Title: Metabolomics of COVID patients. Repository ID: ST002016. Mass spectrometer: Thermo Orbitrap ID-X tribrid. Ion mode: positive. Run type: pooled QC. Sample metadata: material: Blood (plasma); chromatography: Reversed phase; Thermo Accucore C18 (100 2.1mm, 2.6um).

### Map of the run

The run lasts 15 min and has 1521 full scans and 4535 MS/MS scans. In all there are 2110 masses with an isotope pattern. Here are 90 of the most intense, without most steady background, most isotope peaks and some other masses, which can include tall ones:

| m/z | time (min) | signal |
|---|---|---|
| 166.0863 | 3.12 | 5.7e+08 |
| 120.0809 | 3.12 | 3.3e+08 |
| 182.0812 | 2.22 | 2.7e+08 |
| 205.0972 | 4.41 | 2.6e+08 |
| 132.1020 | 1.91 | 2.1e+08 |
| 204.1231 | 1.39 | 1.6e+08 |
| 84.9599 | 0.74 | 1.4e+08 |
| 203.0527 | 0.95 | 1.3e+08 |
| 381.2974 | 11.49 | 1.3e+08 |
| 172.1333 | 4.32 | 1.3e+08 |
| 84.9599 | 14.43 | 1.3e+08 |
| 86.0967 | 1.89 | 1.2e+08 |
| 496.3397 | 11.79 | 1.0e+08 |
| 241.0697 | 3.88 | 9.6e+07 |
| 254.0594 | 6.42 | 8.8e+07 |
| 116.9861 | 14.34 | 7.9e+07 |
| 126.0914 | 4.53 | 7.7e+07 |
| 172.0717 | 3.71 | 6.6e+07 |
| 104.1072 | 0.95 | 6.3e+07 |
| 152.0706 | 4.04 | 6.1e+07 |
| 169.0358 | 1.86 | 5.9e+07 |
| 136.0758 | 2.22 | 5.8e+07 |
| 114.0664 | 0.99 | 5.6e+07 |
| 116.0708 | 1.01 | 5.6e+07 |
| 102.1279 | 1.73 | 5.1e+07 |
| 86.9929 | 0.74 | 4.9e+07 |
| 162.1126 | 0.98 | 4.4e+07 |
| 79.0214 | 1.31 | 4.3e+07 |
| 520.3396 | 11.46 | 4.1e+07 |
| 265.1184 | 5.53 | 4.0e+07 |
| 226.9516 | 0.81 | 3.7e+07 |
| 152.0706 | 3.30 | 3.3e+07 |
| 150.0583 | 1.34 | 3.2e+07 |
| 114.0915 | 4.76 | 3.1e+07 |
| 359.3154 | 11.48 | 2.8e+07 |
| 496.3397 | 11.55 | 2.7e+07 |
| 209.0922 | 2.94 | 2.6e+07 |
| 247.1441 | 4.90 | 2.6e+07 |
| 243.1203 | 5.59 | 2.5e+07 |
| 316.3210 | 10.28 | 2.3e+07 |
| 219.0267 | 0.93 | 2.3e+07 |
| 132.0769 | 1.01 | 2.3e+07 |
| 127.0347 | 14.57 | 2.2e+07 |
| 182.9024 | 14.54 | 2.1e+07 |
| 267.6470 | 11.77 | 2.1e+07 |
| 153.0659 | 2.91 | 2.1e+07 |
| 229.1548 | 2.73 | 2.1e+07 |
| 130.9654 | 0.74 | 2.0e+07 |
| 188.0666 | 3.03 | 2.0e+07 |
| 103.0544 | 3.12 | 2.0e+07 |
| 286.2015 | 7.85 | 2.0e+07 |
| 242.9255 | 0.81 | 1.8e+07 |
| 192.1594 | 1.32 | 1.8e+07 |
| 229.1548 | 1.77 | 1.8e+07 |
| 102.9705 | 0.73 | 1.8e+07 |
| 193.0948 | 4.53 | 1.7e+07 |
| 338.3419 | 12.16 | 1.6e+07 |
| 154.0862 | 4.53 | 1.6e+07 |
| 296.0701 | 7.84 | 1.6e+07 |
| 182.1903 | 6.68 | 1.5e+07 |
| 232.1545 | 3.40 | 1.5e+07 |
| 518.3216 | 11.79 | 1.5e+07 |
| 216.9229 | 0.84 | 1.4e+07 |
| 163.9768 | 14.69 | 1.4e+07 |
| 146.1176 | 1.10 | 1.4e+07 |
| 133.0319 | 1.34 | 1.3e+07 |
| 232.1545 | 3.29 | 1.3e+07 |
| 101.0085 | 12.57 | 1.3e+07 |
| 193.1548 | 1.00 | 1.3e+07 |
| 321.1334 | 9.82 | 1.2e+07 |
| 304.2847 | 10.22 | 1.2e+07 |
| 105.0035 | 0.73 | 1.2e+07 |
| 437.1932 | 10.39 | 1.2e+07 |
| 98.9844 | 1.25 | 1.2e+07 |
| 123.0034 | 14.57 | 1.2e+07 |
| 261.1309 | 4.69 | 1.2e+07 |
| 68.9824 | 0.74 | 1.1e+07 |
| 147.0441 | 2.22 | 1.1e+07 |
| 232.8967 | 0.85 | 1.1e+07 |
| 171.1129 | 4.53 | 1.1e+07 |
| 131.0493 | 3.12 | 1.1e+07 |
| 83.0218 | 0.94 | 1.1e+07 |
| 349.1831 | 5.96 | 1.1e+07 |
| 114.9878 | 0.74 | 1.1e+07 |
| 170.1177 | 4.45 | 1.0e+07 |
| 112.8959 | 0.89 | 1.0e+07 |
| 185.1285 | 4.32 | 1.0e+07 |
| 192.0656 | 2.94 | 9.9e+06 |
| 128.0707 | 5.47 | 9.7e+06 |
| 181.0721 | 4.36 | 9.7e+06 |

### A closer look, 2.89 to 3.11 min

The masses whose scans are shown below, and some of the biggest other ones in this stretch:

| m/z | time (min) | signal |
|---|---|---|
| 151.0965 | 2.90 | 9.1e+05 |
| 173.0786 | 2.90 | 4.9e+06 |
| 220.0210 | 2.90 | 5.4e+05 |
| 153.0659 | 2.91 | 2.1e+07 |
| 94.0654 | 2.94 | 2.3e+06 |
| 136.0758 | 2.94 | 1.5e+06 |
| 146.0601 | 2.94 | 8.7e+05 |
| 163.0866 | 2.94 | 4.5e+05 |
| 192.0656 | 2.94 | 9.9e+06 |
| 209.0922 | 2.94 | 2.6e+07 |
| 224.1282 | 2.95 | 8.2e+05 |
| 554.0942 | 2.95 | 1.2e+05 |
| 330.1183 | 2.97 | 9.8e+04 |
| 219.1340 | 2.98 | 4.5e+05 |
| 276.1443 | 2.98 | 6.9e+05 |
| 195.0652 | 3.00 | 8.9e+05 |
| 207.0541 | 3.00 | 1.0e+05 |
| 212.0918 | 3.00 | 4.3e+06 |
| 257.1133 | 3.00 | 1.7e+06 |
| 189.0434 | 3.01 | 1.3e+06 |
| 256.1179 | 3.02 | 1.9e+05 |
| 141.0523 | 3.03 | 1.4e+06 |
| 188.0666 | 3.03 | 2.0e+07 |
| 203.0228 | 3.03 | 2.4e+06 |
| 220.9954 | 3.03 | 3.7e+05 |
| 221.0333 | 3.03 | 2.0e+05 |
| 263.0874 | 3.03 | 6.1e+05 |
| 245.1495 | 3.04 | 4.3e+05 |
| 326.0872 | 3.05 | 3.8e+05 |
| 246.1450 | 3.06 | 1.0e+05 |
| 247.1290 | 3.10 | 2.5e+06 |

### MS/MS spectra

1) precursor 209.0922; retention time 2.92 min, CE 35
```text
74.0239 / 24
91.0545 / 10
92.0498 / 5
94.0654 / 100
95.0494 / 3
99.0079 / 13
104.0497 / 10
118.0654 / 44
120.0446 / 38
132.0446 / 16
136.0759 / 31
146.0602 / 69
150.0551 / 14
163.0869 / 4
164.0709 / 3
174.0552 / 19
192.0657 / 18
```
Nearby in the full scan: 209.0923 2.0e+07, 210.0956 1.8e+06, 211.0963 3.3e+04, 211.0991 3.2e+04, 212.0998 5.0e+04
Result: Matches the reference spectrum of Kynurenine. Formula C10H12N2O3, ion [M+H]+, structure Nc1ccccc1C(=O)CC(N)C(=O)O.
Fragment ions: 192.0657: C10H10NO3+ loss of NH3; 174.0552: C10H8NO2+ loss of H2O + NH3; 164.0709: C9H10NO2+ loss of CH3NO; 150.0551: C8H8NO2+ loss of C2H5NO; 146.0602: C9H8NO+ loss of CH5NO2; 136.0759: C8H10NO+ (*CC(=O)c1ccccc1N); 132.0446: C8H6NO+ loss of C2H7NO2; 120.0446: C7H6NO+ (*C(=O)c1ccccc1N); 118.0654: C8H8N+ loss of C2H5NO3; 104.0497: C7H6N+; 99.0079: C4H3O3+; 94.0654: C6H8N+ (*c1ccccc1N); 74.0239: C2H4NO2+

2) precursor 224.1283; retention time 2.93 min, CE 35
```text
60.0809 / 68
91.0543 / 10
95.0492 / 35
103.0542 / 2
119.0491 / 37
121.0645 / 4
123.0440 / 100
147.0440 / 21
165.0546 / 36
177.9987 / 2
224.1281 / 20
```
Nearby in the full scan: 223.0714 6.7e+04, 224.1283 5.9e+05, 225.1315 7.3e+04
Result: The ion is C12H18NO3+. (p = 1.00). Class: Carboxylic acids and derivatives.
Fragment ions: 224.1281: C12H18NO3+ (precursor); 165.0546: C9H9O3+ loss of C3H9N; 147.0440: C9H7O2+; 123.0440: C7H7O2+; 119.0491: C8H7O+; 95.0492: C6H7O+; 91.0543: C7H7+; 60.0809: C3H10N+

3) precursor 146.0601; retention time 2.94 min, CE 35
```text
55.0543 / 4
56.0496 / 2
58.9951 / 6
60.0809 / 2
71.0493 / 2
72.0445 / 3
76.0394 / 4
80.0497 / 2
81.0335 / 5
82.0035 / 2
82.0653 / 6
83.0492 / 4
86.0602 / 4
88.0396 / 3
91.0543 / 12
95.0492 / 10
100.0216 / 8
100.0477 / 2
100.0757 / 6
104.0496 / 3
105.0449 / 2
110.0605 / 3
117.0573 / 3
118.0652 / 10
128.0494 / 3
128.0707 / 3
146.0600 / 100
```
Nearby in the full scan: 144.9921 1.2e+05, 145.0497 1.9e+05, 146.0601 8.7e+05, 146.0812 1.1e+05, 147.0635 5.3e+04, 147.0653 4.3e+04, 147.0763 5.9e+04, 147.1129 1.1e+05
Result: Elutes with scan 1, which has this ion among its fragments, so it may be a piece formed before the scan. Without that clue: The ion is C9H8NO+. May be an in-source fragment.

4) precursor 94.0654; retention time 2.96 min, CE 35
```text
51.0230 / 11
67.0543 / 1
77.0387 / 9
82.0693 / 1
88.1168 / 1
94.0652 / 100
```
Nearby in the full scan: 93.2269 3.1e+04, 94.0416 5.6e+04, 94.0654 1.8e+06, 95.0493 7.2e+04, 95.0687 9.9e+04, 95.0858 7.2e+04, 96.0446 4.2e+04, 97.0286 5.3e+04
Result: Comes out with scan 1, which has this ion among its fragments, so it may be a piece formed before the scan. Without that clue: The ion is C6H8N+. May be an in-source fragment. (p = 1.00).
Fragment ions: 94.0652: C6H8N+ (precursor); 77.0387: C6H5+ loss of NH3; 67.0543: C5H7+ loss of HCN; 51.0230: C4H3+ loss of C2H5N

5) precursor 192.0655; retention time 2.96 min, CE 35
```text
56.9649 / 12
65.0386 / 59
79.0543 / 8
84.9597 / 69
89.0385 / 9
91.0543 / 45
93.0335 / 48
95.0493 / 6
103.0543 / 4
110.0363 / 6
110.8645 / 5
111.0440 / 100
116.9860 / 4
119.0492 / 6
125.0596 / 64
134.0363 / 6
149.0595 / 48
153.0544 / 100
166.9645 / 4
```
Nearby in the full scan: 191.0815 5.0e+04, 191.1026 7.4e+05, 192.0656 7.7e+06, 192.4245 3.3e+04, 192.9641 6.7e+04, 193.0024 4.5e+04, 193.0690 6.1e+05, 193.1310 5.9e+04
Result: Elutes with scan 1, and together they fit one molecule, C10H12N2O3, as [M+H]+ there and [M+H-NH3]+ here. So this ion is probably C10H10NO3+.
Fragment ions: 153.0544: C8H9O3+ loss of C2HN; 149.0595: C9H9O2+ loss of HNCO; 125.0596: C7H9O2+ loss of C3HNO; 119.0492: C8H7O+ loss of C2H3NO2; 111.0440: C6H7O2+ loss of C4H3NO; 103.0543: C8H7+ loss of C2H3NO3; 95.0493: C6H7O+ loss of C4H3NO2; 93.0335: C6H5O+ loss of C4H5NO2; 91.0543: C7H7+; 89.0385: C7H5+; 79.0543: C6H7+; 65.0386: C5H5+

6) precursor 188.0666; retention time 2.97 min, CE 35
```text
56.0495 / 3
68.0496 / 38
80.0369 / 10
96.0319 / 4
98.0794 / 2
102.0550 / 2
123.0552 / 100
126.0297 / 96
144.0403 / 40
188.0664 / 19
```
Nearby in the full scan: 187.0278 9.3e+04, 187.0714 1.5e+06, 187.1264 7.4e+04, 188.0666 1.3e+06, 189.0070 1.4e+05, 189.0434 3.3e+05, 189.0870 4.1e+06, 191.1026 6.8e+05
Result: The ion is C6H10N3O4+. (p = 1.00). Class: Azoles.
Fragment ions: 188.0664: C6H10N3O4+ (precursor); 144.0403: C4H6N3O3+ loss of C2H4O; 126.0297: C4H4N3O2+ loss of C2H6O2; 68.0496: C4H6N+

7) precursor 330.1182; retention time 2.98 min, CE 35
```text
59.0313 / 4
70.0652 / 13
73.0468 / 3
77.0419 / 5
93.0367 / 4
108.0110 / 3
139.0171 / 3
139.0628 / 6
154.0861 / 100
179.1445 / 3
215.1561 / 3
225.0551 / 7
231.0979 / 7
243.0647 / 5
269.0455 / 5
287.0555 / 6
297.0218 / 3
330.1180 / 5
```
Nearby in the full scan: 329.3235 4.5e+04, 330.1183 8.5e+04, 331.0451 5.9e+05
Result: Tentative composition C14H20NO8+. (p = 0.56).
Fragment ions: 330.1180: C14H20NO8+ (precursor); 154.0861: C8H12NO2+; 70.0652: C4H8N+

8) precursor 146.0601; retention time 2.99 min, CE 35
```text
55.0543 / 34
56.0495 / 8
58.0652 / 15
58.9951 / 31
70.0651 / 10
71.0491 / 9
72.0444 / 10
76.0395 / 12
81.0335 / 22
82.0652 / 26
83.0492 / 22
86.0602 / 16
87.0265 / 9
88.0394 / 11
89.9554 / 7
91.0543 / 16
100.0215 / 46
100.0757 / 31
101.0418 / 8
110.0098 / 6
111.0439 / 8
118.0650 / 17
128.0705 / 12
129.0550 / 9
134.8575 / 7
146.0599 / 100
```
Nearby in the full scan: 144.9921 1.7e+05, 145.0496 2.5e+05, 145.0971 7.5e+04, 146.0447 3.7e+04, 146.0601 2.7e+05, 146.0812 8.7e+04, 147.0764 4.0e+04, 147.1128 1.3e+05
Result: Elutes with scan 1, whose fragments include this mass, so it may be a piece broken off in the ion source. Going by this scan only: Tentative composition C9H8NO+. May be an in-source fragment.

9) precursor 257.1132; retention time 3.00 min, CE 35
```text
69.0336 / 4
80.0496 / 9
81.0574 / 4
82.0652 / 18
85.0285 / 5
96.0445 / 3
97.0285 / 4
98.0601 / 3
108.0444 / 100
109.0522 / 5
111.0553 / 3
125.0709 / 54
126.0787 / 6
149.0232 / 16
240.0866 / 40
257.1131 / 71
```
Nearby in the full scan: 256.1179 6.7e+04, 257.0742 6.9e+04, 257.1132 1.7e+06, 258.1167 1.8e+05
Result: Tentatively 1-(beta-Ribofuranosyl)-1,4-dihydronicotinamide, NC(=O)C1=CN(C2OC(CO)C(O)C2O)C=CC1 (C11H16N2O5, [M+H]+). (p = 0.52).
Fragment ions: 257.1131: C11H17N2O5+ (precursor); 240.0866: C11H14NO5+ loss of NH3; 149.0232: C8H5O3+; 125.0709: C6H9N2O+; 108.0444: C6H6NO+; 85.0285: C4H5O2+; 82.0652: C5H8N+; 80.0496: C5H6N+
Ranked candidates for C11H16N2O5 [M+H]+: 1-(beta-Ribofuranosyl)-1,4-dihydronicotinamide, NC(=O)C1=CN(C2OC(CO)C(O)C2O)C=CC1, p=0.52; something else, p=0.48

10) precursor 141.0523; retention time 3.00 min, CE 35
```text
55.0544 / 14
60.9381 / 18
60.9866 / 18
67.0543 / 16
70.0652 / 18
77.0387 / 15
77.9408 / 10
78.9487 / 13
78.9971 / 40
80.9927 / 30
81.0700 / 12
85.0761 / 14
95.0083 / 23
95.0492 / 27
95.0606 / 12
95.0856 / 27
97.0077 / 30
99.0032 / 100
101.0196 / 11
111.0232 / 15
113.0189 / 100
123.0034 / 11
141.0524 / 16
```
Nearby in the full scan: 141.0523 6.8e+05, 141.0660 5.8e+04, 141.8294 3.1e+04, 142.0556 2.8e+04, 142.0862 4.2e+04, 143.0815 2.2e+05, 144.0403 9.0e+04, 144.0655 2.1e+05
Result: Small ions: 95.0606 C5H7N2+, 55.0544 C4H7+.

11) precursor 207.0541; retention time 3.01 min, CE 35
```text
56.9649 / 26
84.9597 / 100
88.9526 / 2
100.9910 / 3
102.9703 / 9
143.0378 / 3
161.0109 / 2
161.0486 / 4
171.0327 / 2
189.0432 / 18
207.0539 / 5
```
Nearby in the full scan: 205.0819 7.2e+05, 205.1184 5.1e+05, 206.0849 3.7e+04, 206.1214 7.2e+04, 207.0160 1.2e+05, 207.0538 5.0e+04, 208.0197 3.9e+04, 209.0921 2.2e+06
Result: Reads as calcium adduct ion (CaC6H15O5+). (p = 0.84) The spectrum may be mixed.

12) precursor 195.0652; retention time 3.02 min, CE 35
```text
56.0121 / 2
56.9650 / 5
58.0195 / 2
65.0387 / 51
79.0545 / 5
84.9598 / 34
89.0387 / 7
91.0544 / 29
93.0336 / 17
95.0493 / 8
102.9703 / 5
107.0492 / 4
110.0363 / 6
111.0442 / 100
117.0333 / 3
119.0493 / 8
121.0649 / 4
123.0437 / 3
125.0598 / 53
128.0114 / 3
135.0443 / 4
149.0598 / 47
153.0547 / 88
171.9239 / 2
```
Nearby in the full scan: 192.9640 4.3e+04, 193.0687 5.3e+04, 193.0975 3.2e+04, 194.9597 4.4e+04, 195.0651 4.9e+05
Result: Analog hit: 2-Ethoxy-3-methoxybenzaldehyde | CCOc1c(C=O)cccc1OC | [M+H]+ | delta +13.9793 | +O -H2. Ion C10H11O4+, neutral C10H10O4. The scaffold is a hypothesis.
Fragment ions: 153.0547: C8H9O3+ loss of C2H2O; 149.0598: C9H9O2+ loss of CH2O2; 135.0443: C8H7O2+ loss of C2H4O2; 125.0598: C7H9O2+ loss of C3H2O2; 123.0437: C7H7O2+ loss of C3H4O2; 121.0649: C8H9O+ loss of C2H2O3; 117.0333: C8H5O+ loss of C2H6O3; 111.0442: C6H7O2+ loss of C4H4O2; 107.0492: C7H7O+ loss of C3H4O3; 95.0493: C6H7O+; 93.0336: C6H5O+; 91.0544: C7H7+; 79.0545: C6H7+; 65.0387: C5H5+

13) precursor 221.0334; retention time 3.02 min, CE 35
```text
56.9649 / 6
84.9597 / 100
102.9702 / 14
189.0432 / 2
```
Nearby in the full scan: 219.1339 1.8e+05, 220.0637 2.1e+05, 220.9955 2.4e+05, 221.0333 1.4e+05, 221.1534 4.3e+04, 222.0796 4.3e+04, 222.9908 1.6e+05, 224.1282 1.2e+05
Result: Reads as inorganic or metal-containing ion. (p = 0.80) The spectrum may be mixed.

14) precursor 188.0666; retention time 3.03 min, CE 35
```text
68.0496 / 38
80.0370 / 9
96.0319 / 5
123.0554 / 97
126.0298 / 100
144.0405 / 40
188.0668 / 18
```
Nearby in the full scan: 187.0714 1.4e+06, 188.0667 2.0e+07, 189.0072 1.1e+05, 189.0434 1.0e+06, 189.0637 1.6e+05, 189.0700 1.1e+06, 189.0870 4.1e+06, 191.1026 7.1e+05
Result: [M+H]+ of C6H9N3O4, probably Hydroxymetronidazole, O=[N+]([O-])c1cnc(CO)n1CCO. (p = 0.81). Class: Azoles.
Fragment ions: 188.0668: C6H10N3O4+ (precursor); 144.0405: C4H6N3O3+ loss of C2H4O; 126.0298: C4H4N3O2+ loss of C2H6O2; 68.0496: C4H6N+
Ranked candidates for C6H9N3O4 [M+H]+: Hydroxymetronidazole, O=[N+]([O-])c1cnc(CO)n1CCO, p=0.81; something else, p=0.19

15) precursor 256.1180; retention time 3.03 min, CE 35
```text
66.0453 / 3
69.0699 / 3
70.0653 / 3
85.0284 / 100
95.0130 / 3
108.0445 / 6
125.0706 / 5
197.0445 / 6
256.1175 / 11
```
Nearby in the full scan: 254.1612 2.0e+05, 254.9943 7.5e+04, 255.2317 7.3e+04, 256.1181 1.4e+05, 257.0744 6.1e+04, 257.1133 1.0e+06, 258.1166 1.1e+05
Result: The ion is C12H18NO5+. (p = 0.99).
Fragment ions: 256.1175: C12H18NO5+ (precursor); 197.0445: C9H9O5+ loss of C3H9N; 108.0445: C6H6NO+; 85.0284: C4H5O2+

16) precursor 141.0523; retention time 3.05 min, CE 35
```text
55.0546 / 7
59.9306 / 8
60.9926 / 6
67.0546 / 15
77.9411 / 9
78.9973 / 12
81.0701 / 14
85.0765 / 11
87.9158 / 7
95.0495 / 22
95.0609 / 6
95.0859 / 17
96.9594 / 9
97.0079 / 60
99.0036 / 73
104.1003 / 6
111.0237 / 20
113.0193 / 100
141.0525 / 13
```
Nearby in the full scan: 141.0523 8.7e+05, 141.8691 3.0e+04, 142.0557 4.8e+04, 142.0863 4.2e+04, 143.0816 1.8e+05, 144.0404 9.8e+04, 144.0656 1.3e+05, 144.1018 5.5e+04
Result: Small ions: 55.0546 C4H7+.

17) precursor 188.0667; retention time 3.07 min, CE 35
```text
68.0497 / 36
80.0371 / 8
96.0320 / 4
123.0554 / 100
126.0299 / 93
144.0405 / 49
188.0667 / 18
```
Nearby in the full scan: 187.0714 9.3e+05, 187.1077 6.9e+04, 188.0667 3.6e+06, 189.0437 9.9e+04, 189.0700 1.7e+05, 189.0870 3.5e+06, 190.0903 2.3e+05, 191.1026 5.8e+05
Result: The ion is C6H10N3O4+. (p = 1.00). Class: Azoles.
Fragment ions: 188.0667: C6H10N3O4+ (precursor); 144.0405: C4H6N3O3+ loss of C2H4O; 126.0299: C4H4N3O2+ loss of C2H6O2; 68.0497: C4H6N+

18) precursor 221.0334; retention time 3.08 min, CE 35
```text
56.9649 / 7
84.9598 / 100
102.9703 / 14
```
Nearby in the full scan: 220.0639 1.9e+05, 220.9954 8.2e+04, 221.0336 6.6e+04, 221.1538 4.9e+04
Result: Reads as inorganic or metal-containing ion. (p = 0.80) The spectrum may be mixed.

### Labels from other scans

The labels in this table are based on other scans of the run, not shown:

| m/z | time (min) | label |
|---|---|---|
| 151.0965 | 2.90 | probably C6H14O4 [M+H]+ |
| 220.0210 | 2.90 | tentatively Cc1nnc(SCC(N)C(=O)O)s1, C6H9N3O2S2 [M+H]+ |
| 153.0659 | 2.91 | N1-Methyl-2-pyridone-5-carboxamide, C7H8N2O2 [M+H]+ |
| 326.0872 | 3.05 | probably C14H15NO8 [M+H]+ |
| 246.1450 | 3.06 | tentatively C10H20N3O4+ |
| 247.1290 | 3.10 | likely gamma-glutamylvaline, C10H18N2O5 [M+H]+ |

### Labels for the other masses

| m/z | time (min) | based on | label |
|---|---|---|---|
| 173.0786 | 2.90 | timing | probably [M+Na]+ of the molecule that gives 151.0965 (C6H14O4) |
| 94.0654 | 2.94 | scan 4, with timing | C6H8N+, probably an in-source fragment of the molecule that gives 209.0922 (putatively Kynurenine) |
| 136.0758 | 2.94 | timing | probably an in-source fragment of the molecule that gives 209.0922 (putatively Kynurenine) |
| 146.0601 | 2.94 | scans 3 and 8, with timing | C9H8NO+, probably an in-source fragment of the molecule that gives 209.0922 (putatively Kynurenine) |
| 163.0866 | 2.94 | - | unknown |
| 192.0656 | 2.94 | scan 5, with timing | probably [M+H-NH3]+ of the molecule that gives 209.0922 (putatively Kynurenine) |
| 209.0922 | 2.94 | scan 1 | putatively Kynurenine, C10H12N2O3 [M+H]+ |
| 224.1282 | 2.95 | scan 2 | C12H18NO3+ |
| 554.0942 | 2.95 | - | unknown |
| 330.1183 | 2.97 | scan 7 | tentatively C14H20NO8+ |
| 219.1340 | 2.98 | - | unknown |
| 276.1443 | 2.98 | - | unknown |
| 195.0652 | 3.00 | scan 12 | probably C10H10O4 [M+H]+ |
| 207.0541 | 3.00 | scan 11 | probably a calcium adduct ion |
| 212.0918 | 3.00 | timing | probably [M+NH4]+ of the molecule that gives 195.0652 (C10H10O4) |
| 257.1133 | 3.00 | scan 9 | tentatively 1-(beta-Ribofuranosyl)-1,4-dihydronicotinamide, C11H16N2O5 [M+H]+ |
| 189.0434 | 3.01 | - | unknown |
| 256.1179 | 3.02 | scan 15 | C12H18NO5+ |
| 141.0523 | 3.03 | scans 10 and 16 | unknown |
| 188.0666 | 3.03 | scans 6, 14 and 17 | likely Hydroxymetronidazole, C6H9N3O4 [M+H]+ |
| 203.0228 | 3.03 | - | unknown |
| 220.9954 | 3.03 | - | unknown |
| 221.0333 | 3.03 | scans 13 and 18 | probably an inorganic or metal-containing ion |
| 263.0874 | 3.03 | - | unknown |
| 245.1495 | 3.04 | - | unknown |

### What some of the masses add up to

- At 2.90 min, 2 masses probably come from one molecule, C6H14O4: 151.0965 [M+H]+ and 173.0786 [M+Na]+.
- At 2.94 min, 5 masses probably come from one molecule, putatively Kynurenine (C10H12N2O3): 209.0922 [M+H]+, 192.0656 [M+H-NH3]+, 94.0654 fragment, 136.0758 fragment and 146.0601 fragment.
- At 3.00 min, 2 masses probably come from one molecule, C10H10O4: 195.0652 [M+H]+ and 212.0918 [M+NH4]+.